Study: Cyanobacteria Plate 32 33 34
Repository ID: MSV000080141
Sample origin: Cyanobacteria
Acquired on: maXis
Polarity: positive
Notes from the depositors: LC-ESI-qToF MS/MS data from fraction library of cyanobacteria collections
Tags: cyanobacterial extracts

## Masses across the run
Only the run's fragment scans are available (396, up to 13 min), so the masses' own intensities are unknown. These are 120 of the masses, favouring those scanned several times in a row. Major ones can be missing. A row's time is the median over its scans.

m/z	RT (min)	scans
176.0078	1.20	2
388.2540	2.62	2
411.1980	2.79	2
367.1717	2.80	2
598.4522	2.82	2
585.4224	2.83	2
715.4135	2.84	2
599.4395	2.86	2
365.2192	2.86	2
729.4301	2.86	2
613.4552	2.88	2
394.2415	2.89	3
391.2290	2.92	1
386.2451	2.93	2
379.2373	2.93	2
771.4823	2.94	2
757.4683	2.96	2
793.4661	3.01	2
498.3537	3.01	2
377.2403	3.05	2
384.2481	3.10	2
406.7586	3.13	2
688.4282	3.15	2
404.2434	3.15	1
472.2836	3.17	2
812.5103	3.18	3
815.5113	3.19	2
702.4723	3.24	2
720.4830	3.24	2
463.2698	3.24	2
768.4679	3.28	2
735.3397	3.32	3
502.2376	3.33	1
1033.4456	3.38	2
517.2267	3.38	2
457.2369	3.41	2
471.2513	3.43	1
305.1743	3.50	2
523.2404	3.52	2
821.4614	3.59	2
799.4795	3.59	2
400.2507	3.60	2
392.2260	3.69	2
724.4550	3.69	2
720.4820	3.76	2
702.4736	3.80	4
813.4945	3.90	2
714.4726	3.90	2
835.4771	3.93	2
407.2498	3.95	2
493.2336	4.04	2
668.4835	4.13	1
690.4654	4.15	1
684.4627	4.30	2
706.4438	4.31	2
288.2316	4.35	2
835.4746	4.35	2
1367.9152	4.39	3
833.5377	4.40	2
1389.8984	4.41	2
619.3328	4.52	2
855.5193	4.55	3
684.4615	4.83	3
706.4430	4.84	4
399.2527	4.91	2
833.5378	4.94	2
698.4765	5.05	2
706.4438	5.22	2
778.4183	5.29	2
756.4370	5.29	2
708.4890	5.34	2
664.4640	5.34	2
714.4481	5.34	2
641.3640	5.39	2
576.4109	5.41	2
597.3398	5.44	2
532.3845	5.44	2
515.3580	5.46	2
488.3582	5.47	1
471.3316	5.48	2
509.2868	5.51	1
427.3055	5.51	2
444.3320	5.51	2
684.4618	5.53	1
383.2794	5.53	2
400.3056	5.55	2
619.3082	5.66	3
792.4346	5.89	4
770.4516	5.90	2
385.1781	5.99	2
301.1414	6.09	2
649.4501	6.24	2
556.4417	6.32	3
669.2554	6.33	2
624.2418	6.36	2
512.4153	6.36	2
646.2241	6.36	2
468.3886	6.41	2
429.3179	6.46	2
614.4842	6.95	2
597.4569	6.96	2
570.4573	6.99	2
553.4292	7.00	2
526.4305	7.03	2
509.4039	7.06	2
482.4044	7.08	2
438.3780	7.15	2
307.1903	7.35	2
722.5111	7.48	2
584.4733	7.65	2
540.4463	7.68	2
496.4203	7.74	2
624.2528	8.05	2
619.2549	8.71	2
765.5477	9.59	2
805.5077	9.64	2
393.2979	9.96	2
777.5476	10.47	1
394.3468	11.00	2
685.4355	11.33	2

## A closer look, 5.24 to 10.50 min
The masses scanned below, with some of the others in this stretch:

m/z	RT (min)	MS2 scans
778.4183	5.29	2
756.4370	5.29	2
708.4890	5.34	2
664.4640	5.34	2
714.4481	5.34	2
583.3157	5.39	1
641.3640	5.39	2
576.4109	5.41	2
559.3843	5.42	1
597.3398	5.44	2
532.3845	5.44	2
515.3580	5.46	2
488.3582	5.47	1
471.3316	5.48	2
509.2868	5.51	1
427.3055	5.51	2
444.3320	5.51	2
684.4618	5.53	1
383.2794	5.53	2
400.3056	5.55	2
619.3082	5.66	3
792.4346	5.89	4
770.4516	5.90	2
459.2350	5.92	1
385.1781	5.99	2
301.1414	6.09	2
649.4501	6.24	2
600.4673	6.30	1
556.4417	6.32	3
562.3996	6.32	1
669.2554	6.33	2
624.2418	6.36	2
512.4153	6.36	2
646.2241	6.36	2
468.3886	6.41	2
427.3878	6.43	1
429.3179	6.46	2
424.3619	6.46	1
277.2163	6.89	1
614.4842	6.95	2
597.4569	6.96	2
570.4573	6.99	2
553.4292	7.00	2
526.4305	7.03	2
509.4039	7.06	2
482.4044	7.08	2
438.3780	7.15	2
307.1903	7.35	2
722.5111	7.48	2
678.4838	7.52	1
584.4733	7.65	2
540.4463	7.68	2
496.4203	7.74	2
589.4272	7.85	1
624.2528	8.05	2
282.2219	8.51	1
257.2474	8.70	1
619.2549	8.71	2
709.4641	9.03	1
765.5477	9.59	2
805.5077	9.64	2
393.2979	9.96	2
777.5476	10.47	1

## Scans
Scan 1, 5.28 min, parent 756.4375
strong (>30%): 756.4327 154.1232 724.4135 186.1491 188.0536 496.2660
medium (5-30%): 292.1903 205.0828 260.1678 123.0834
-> Assigned ions: 724.4135 C39H58N5O6S+, 154.1232 C9H16NO+. Likely formula C40H61N5O7S ([M+H]+, ion C40H62N5O7S+). (p = 0.79)

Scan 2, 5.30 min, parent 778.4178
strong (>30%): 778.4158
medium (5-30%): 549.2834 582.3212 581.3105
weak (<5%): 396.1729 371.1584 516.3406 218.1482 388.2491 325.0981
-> Comes out with scan 1, and the two masses fit one molecule, C40H61N5O7S, as [M+H]+ there and [M+Na]+ here. The ion is then C40H61N5NaO7S+.

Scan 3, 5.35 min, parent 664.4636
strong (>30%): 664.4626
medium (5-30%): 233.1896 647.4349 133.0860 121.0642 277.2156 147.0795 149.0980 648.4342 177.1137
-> Assigned product ions: 647.4349 C34H63O11+, 233.1896 C16H25O+, 133.0860 C6H13O3+. The ion is C34H66NO11+. (p = 0.99) Likely class: Benzene and substituted derivatives.

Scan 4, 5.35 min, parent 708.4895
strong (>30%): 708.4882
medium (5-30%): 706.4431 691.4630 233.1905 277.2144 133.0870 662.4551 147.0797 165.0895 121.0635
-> Fragments: 691.4630 C36H67O12+, 277.2144 C18H29O2+, 233.1905 C16H25O+, 147.0797 C10H11O+. The ion is C36H70NO12+. (p = 0.91) Likely class: Phenol ethers.

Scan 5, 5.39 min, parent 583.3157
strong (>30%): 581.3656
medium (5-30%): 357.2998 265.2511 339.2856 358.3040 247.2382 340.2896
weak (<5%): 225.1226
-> The ion is C27H51O11S+. A better scan would help confirm this. Some main peaks are unassigned, so the spectrum may be mixed.

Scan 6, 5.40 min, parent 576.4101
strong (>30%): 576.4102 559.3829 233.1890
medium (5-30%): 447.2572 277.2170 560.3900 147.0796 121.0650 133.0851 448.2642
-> Peaks explained: 559.3829 C30H55O9+, 233.1890 C16H25O+. Ion formula probably C30H58NO9+. (p = 0.57).
Candidates for C30H54O9 [M+NH4]+, with the chance of each: CCCCCCCCc1ccc(OCCOCCOCCOCCOCCOCCOCCOCCO)cc1: 0.20; something else: 0.80

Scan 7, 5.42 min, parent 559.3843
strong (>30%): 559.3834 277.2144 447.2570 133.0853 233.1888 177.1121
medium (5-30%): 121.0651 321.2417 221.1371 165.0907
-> Likely formula C30H54O9 ([M+H]+, ion C30H55O9+). (p = 0.97).
Candidates for C30H54O9 [M+H]+, with the chance of each: Anapoe-X-114, CC(C)(C)CC(C)(C)c1ccc(OCCOCCOCCOCCOCCOCCOCCOCCO)cc1: 0.46; something else: 0.54

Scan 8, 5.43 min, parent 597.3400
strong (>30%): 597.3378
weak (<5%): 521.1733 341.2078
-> Comes out with scan 7, and together they fit one molecule, C30H54O9, as [M+H]+ there and [M+K]+ here. That would make the ion C30H54KO9+.

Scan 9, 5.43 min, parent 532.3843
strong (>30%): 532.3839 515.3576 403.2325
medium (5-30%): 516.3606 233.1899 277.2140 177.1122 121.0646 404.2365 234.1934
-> Fragments: 515.3576 C28H51O8+, 403.2325 C20H35O8+, 233.1899 C16H25O+. [M+NH4]+ of C28H50O8, probably CC(C)(C)CC(C)(C)c1ccc(OCCOCCOCCOCCOCCOCCOCCO)cc1. (p = 0.74). Likely class: Benzene and substituted derivatives.
Candidates for C28H50O8 [M+NH4]+, with the chance of each: CC(C)(C)CC(C)(C)c1ccc(OCCOCCOCCOCCOCCOCCOCCO)cc1: 0.74; CCCCCC(C)(C)c1ccc(OCCOCCOCCOCCOCCOCCOCCO)cc1: 0.04; something else: 0.22

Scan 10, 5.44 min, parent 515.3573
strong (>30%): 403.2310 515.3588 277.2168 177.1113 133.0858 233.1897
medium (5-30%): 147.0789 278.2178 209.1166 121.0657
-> Appears at about the same time as scan 9, and the two masses fit one molecule, C28H50O8, as [M+NH4]+ there and [M+H]+ here. Assigned product ions: 403.2310 C20H35O8+, 277.2168 C18H29O2+, 233.1897 C16H25O+. Tentatively CC(C)(C)CC(C)(C)c1ccc(OCCOCCOCCOCCOCCOCCOCCO)cc1 (C28H50O8, [M+H]+). (p = 0.63). Likely class: Benzene and substituted derivatives.
Candidates for C28H50O8 [M+H]+, with the chance of each: CC(C)(C)CC(C)(C)c1ccc(OCCOCCOCCOCCOCCOCCOCCO)cc1: 0.63; something else: 0.37

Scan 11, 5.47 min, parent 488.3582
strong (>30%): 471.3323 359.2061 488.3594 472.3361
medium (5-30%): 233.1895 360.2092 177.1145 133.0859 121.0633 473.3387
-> Fragment formulas: 471.3323 C26H47O7+, 359.2061 C18H31O7+, 233.1895 C16H25O+. [M+NH4]+ of C26H46O7, probably CC(C)(C)CC(C)(C)c1ccc(OCCOCCOCCOCCOCCOCCO)cc1. (p = 0.75). Likely class: Benzene and substituted derivatives.
Candidates for C26H46O7 [M+NH4]+, with the chance of each: CC(C)(C)CC(C)(C)c1ccc(OCCOCCOCCOCCOCCOCCO)cc1: 0.75; something else: 0.25

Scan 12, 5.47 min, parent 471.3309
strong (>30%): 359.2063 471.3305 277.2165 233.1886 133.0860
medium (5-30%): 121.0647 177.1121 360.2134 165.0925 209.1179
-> Appears at about the same time as scan 11, and together they fit one molecule, C26H46O7, as [M+NH4]+ there and [M+H]+ here. Assigned product ions: 359.2063 C18H31O7+, 277.2165 C18H29O2+, 233.1886 C16H25O+, 209.1179 C12H17O3+, 121.0647 C8H9O+. Tentatively CC(C)(C)CC(C)(C)c1ccc(OCCOCCOCCOCCOCCOCCO)cc1 (C26H46O7, [M+H]+). (p = 0.60). Likely class: Benzene and substituted derivatives.
Candidates for C26H46O7 [M+H]+, with the chance of each: CC(C)(C)CC(C)(C)c1ccc(OCCOCCOCCOCCOCCOCCO)cc1: 0.60; something else: 0.40

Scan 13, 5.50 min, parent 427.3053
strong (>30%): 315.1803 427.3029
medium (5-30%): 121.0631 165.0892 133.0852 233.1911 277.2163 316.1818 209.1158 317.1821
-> Peaks explained: 315.1803 C16H27O6+, 277.2163 C18H29O2+, 233.1911 C16H25O+. [M+H]+ of C24H42O6, probably CC(C)(C)CC(C)(C)c1ccc(OCCOCCOCCOCCOCCO)cc1. (p = 0.72). Likely class: Benzene and substituted derivatives.
Candidates for C24H42O6 [M+H]+, with the chance of each: CC(C)(C)CC(C)(C)c1ccc(OCCOCCOCCOCCOCCO)cc1: 0.72; something else: 0.28

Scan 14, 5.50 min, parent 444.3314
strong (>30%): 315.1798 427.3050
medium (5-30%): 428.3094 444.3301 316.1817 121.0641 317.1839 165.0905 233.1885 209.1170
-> Elutes with scan 13, and the two masses fit one molecule, C24H42O6, as [M+H]+ there and [M+NH4]+ here. Assigned ions: 427.3050 C24H43O6+, 315.1798 C16H27O6+, 233.1885 C16H25O+, 209.1170 C12H17O3+, 165.0905 C10H13O2+, 121.0641 C8H9O+. [M+NH4]+ of C24H42O6, probably CC(C)(C)CC(C)(C)c1ccc(OCCOCCOCCOCCOCCO)cc1. (p = 0.74). Likely class: Benzene and substituted derivatives.
Candidates for C24H42O6 [M+NH4]+, with the chance of each: CC(C)(C)CC(C)(C)c1ccc(OCCOCCOCCOCCOCCO)cc1: 0.74; CCCCCC(C)(C)c1ccc(OCCOCCOCCOCCOCCO)cc1: 0.05; something else: 0.21

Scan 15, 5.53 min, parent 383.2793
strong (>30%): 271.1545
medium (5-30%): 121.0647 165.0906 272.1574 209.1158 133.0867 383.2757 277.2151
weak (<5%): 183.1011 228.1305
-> Fragments: 271.1545 C14H23O5+, 121.0647 C8H9O+. Tentatively Triton X-45(n=4), CC(C)(C)CC(C)(C)c1ccc(OCCOCCOCCOCCO)cc1 (C22H38O5, [M+H]+). (p = 0.70). Likely class: Benzene and substituted derivatives.
Candidates for C22H38O5 [M+H]+, with the chance of each: Triton X-45(n=4), CC(C)(C)CC(C)(C)c1ccc(OCCOCCOCCOCCO)cc1: 0.70; CCCCCC(C)(C)c1ccc(OCCOCCOCCOCCO)cc1: 0.04; something else: 0.26

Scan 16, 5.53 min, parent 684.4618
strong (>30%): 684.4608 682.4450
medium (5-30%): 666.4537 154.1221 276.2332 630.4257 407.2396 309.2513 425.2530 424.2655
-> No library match. Formula: undetermined.

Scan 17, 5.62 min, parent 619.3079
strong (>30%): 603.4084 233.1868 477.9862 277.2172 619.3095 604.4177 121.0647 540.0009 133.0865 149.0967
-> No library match. Formula: undetermined. By mass alone: 149.0967 C10H13O+, 133.0865 C6H13O3+. Often a marker: 133.0865 (polyethylene glycol unit); isomers are possible.

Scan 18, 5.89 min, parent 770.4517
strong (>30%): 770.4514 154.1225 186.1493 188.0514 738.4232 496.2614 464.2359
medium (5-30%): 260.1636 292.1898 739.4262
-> Fragment formulas: 738.4232 C40H60N5O6S+, 186.1493 C10H20NO2+, 154.1225 C9H16NO+. Ion formula probably C41H64N5O7S+. (p = 0.64)

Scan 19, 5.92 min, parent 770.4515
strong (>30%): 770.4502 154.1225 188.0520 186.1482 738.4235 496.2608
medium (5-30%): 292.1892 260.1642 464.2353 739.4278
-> Peaks explained: 738.4235 C40H60N5O6S+, 260.1642 C16H22NO2+, 186.1482 C10H20NO2+, 154.1225 C9H16NO+. Ion formula probably C41H64N5O7S+. (p = 0.64)

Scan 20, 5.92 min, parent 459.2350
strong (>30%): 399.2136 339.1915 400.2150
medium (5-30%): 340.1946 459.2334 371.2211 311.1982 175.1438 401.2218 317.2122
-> Likely formula C24H36O7 ([M+Na]+, ion C24H36NaO7+). (p = 0.96) Likely class: Prenol lipids.

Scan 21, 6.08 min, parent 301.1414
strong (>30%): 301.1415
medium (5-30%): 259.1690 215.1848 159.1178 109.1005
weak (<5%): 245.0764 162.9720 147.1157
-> Assigned product ions: 159.1178 C12H15+, 147.1157 C11H15+, 109.1005 C8H13+. The ion is C16H22NaO4+.

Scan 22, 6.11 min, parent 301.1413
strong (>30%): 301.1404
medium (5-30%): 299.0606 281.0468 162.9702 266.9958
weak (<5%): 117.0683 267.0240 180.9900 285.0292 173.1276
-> The ion is C16H22NaO4+. A better scan would help confirm this.

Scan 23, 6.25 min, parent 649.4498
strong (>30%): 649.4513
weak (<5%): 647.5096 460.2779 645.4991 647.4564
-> Ion formula probably C32H66NaO11+. Another ion of the same compound would help confirm this.

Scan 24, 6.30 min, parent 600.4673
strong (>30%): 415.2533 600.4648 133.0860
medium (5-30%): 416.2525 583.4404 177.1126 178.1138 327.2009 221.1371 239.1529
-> Assigned ions: 583.4404 C30H63O10+, 415.2533 C18H39O10+, 133.0860 C6H13O3+. [M+NH4]+ of C30H62O10; probably Polidocanol, CCCCCCCCCCCCOCCOCCOCCOCCOCCOCCOCCOCCOCCO or a near isomer. (p = 0.83)

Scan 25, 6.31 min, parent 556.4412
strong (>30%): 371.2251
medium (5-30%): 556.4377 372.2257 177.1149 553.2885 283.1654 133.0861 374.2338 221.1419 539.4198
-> Peaks explained: 371.2251 C16H35O9+, 133.0861 C6H13O3+. Tentatively Octaethylene glycol monododecyl ether, CCCCCCCCCCCCOCCOCCOCCOCCOCCOCCOCCOCCO or a related isomer (C28H58O9, [M+NH4]+). (p = 0.67) Likely class: Organooxygen compounds.

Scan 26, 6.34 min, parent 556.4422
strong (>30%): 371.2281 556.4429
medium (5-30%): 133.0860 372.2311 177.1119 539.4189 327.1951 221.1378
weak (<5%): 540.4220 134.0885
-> Assigned ions: 371.2281 C16H35O9+, 221.1378 C10H21O5+, 177.1119 C8H17O4+, 133.0860 C6H13O3+. Tentatively Octaethylene glycol monododecyl ether, CCCCCCCCCCCCOCCOCCOCCOCCOCCOCCOCCOCCO or a related isomer (C28H58O9, [M+NH4]+). (p = 0.69) Likely class: Organooxygen compounds.

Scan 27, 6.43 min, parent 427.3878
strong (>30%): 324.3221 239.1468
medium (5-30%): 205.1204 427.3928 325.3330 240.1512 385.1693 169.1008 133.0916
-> The ion is C25H51N2O3+. A better scan would help confirm this. Some main peaks are unassigned, so the spectrum may be mixed.

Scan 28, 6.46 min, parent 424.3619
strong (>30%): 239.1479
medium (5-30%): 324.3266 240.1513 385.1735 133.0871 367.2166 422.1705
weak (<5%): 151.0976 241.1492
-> Ion formula probably C22H50NO6+. (p = 0.84) Likely class: Organooxygen compounds. A better scan would help confirm this.

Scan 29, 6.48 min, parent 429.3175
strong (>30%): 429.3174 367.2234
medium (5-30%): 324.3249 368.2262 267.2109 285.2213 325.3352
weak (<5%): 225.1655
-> Ion formula probably C22H46NaO6+. Another ion of the same compound would help confirm this.

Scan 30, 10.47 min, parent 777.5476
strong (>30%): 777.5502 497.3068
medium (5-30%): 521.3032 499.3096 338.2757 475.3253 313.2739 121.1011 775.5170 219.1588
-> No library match. Formula: undetermined. By mass alone: 121.1011 C9H13+.

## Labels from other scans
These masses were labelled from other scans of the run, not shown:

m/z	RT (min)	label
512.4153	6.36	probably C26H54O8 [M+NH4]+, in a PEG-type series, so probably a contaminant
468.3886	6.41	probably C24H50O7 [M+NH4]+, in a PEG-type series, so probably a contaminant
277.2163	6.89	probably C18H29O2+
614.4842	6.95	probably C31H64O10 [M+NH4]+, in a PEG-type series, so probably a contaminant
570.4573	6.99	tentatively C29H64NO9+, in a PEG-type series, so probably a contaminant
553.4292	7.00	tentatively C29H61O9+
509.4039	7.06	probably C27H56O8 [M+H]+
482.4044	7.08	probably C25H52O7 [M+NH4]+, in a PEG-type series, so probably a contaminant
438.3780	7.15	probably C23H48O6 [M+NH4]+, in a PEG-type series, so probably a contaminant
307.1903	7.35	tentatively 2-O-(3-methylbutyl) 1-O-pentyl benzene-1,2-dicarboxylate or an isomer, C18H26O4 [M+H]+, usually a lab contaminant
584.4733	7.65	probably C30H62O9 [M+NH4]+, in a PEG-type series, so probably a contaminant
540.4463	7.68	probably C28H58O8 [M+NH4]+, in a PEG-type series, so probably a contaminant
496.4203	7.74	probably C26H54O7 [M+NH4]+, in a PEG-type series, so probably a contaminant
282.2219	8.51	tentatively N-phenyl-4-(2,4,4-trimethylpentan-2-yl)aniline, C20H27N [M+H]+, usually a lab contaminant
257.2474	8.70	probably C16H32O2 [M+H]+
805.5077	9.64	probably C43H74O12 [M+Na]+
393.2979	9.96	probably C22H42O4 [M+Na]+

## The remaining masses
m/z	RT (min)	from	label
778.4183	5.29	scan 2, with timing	probably [M+Na]+ of the molecule that gives 756.4370 (C40H61N5O7S)
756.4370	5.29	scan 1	probably C40H61N5O7S [M+H]+
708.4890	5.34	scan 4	C36H70NO12+
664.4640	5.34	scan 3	C34H66NO11+
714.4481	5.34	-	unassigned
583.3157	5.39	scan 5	probably C27H51O11S+ (the spectrum may be mixed)
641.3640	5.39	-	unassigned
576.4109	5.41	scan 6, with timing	probably [M+NH4]+ of the molecule that gives 559.3843 (C30H54O9), in a PEG-type series, so probably a contaminant
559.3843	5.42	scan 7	probably C30H54O9 [M+H]+, in a PEG-type series, so probably a contaminant
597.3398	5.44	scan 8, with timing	probably [M+K]+ of the molecule that gives 559.3843 (C30H54O9), in a PEG-type series, so probably a contaminant
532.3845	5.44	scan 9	likely CC(C)(C)CC(C)(C)c1ccc(OCCOCCOCCOCCOCCOCCOCCO)cc1, C28H50O8 [M+NH4]+, usually a lab contaminant
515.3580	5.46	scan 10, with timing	probably [M+H]+ of the molecule that gives 532.3845 (C28H50O8), usually a lab contaminant
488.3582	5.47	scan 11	likely CC(C)(C)CC(C)(C)c1ccc(OCCOCCOCCOCCOCCOCCO)cc1, C26H46O7 [M+NH4]+, usually a lab contaminant
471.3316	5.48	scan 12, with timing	probably [M+H]+ of the molecule that gives 488.3582 (C26H46O7), usually a lab contaminant
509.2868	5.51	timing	probably [M+K]+ of the molecule that gives 488.3582 (C26H46O7), usually a lab contaminant
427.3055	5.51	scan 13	likely CC(C)(C)CC(C)(C)c1ccc(OCCOCCOCCOCCOCCO)cc1, C24H42O6 [M+H]+, usually a lab contaminant
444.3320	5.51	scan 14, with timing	probably [M+NH4]+ of the molecule that gives 427.3055 (likely CC(C)(C)CC(C)(C)c1ccc(OCCOCCOCCOCCOCCO)cc1), usually a lab contaminant
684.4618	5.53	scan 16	unassigned
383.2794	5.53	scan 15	tentatively Triton X-45(n=4), C22H38O5 [M+H]+, usually a lab contaminant
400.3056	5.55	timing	probably [M+NH4]+ of the molecule that gives 383.2794 (tentatively Triton X-45(n=4)), usually a lab contaminant
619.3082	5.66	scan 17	unassigned
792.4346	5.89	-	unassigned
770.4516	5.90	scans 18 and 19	tentatively C41H64N5O7S+
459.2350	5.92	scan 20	probably C24H36O7 [M+Na]+
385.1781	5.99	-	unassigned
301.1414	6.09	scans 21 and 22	probably C16H22NaO4+
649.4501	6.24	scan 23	tentatively C32H66NaO11+
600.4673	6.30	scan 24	likely Polidocanol or an isomer, C30H62O10 [M+NH4]+, usually a lab contaminant
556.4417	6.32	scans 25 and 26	tentatively Octaethylene glycol monododecyl ether or an isomer, C28H58O9 [M+NH4]+, usually a lab contaminant
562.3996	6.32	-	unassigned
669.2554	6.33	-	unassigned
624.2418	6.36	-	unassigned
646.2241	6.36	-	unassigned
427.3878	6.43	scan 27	probably C25H51N2O3+ (the spectrum may be mixed)
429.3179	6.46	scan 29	tentatively C22H46NaO6+
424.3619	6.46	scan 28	tentatively C22H50NO6+, in a PEG-type series, so probably a contaminant
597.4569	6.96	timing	probably [M+H]+ of the molecule that gives 614.4842 (C31H64O10), in a PEG-type series, so probably a contaminant
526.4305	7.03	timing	probably [M+NH4]+ of the molecule that gives 509.4039 (C27H56O8)
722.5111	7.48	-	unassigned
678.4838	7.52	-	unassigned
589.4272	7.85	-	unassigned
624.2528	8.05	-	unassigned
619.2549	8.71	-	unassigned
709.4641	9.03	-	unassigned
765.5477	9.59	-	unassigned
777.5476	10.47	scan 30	unassigned

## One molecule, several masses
- At 5.29 min, 2 masses probably come from one molecule, C40H61N5O7S: 756.4370 [M+H]+ and 778.4183 [M+Na]+.
- At 5.42 min, 3 masses probably come from one molecule, C30H54O9, in a PEG-type series, so probably a contaminant: 559.3843 [M+H]+, 576.4109 [M+NH4]+ and 597.3398 [M+K]+.
- At 5.44 min, 2 masses probably come from one molecule, likely CC(C)(C)CC(C)(C)c1ccc(OCCOCCOCCOCCOCCOCCOCCO)cc1 (C28H50O8), usually a lab contaminant: 532.3845 [M+NH4]+ and 515.3580 [M+H]+.
- At 5.47 min, 3 masses probably come from one molecule, likely CC(C)(C)CC(C)(C)c1ccc(OCCOCCOCCOCCOCCOCCO)cc1 (C26H46O7), usually a lab contaminant: 488.3582 [M+NH4]+, 471.3316 [M+H]+ and 509.2868 [M+K]+.
- At 5.51 min, 2 masses probably come from one molecule, likely CC(C)(C)CC(C)(C)c1ccc(OCCOCCOCCOCCOCCO)cc1 (C24H42O6), usually a lab contaminant: 427.3055 [M+H]+ and 444.3320 [M+NH4]+.
- At 5.53 min, 2 masses probably come from one molecule, tentatively Triton X-45(n=4) (C22H38O5), usually a lab contaminant: 383.2794 [M+H]+ and 400.3056 [M+NH4]+.
- At 6.95 min, 2 masses probably come from one molecule, C31H64O10, in a PEG-type series, so probably a contaminant: 614.4842 [M+NH4]+ and 597.4569 [M+H]+.
- At 7.06 min, 2 masses probably come from one molecule, C27H56O8: 509.4039 [M+H]+ and 526.4305 [M+NH4]+.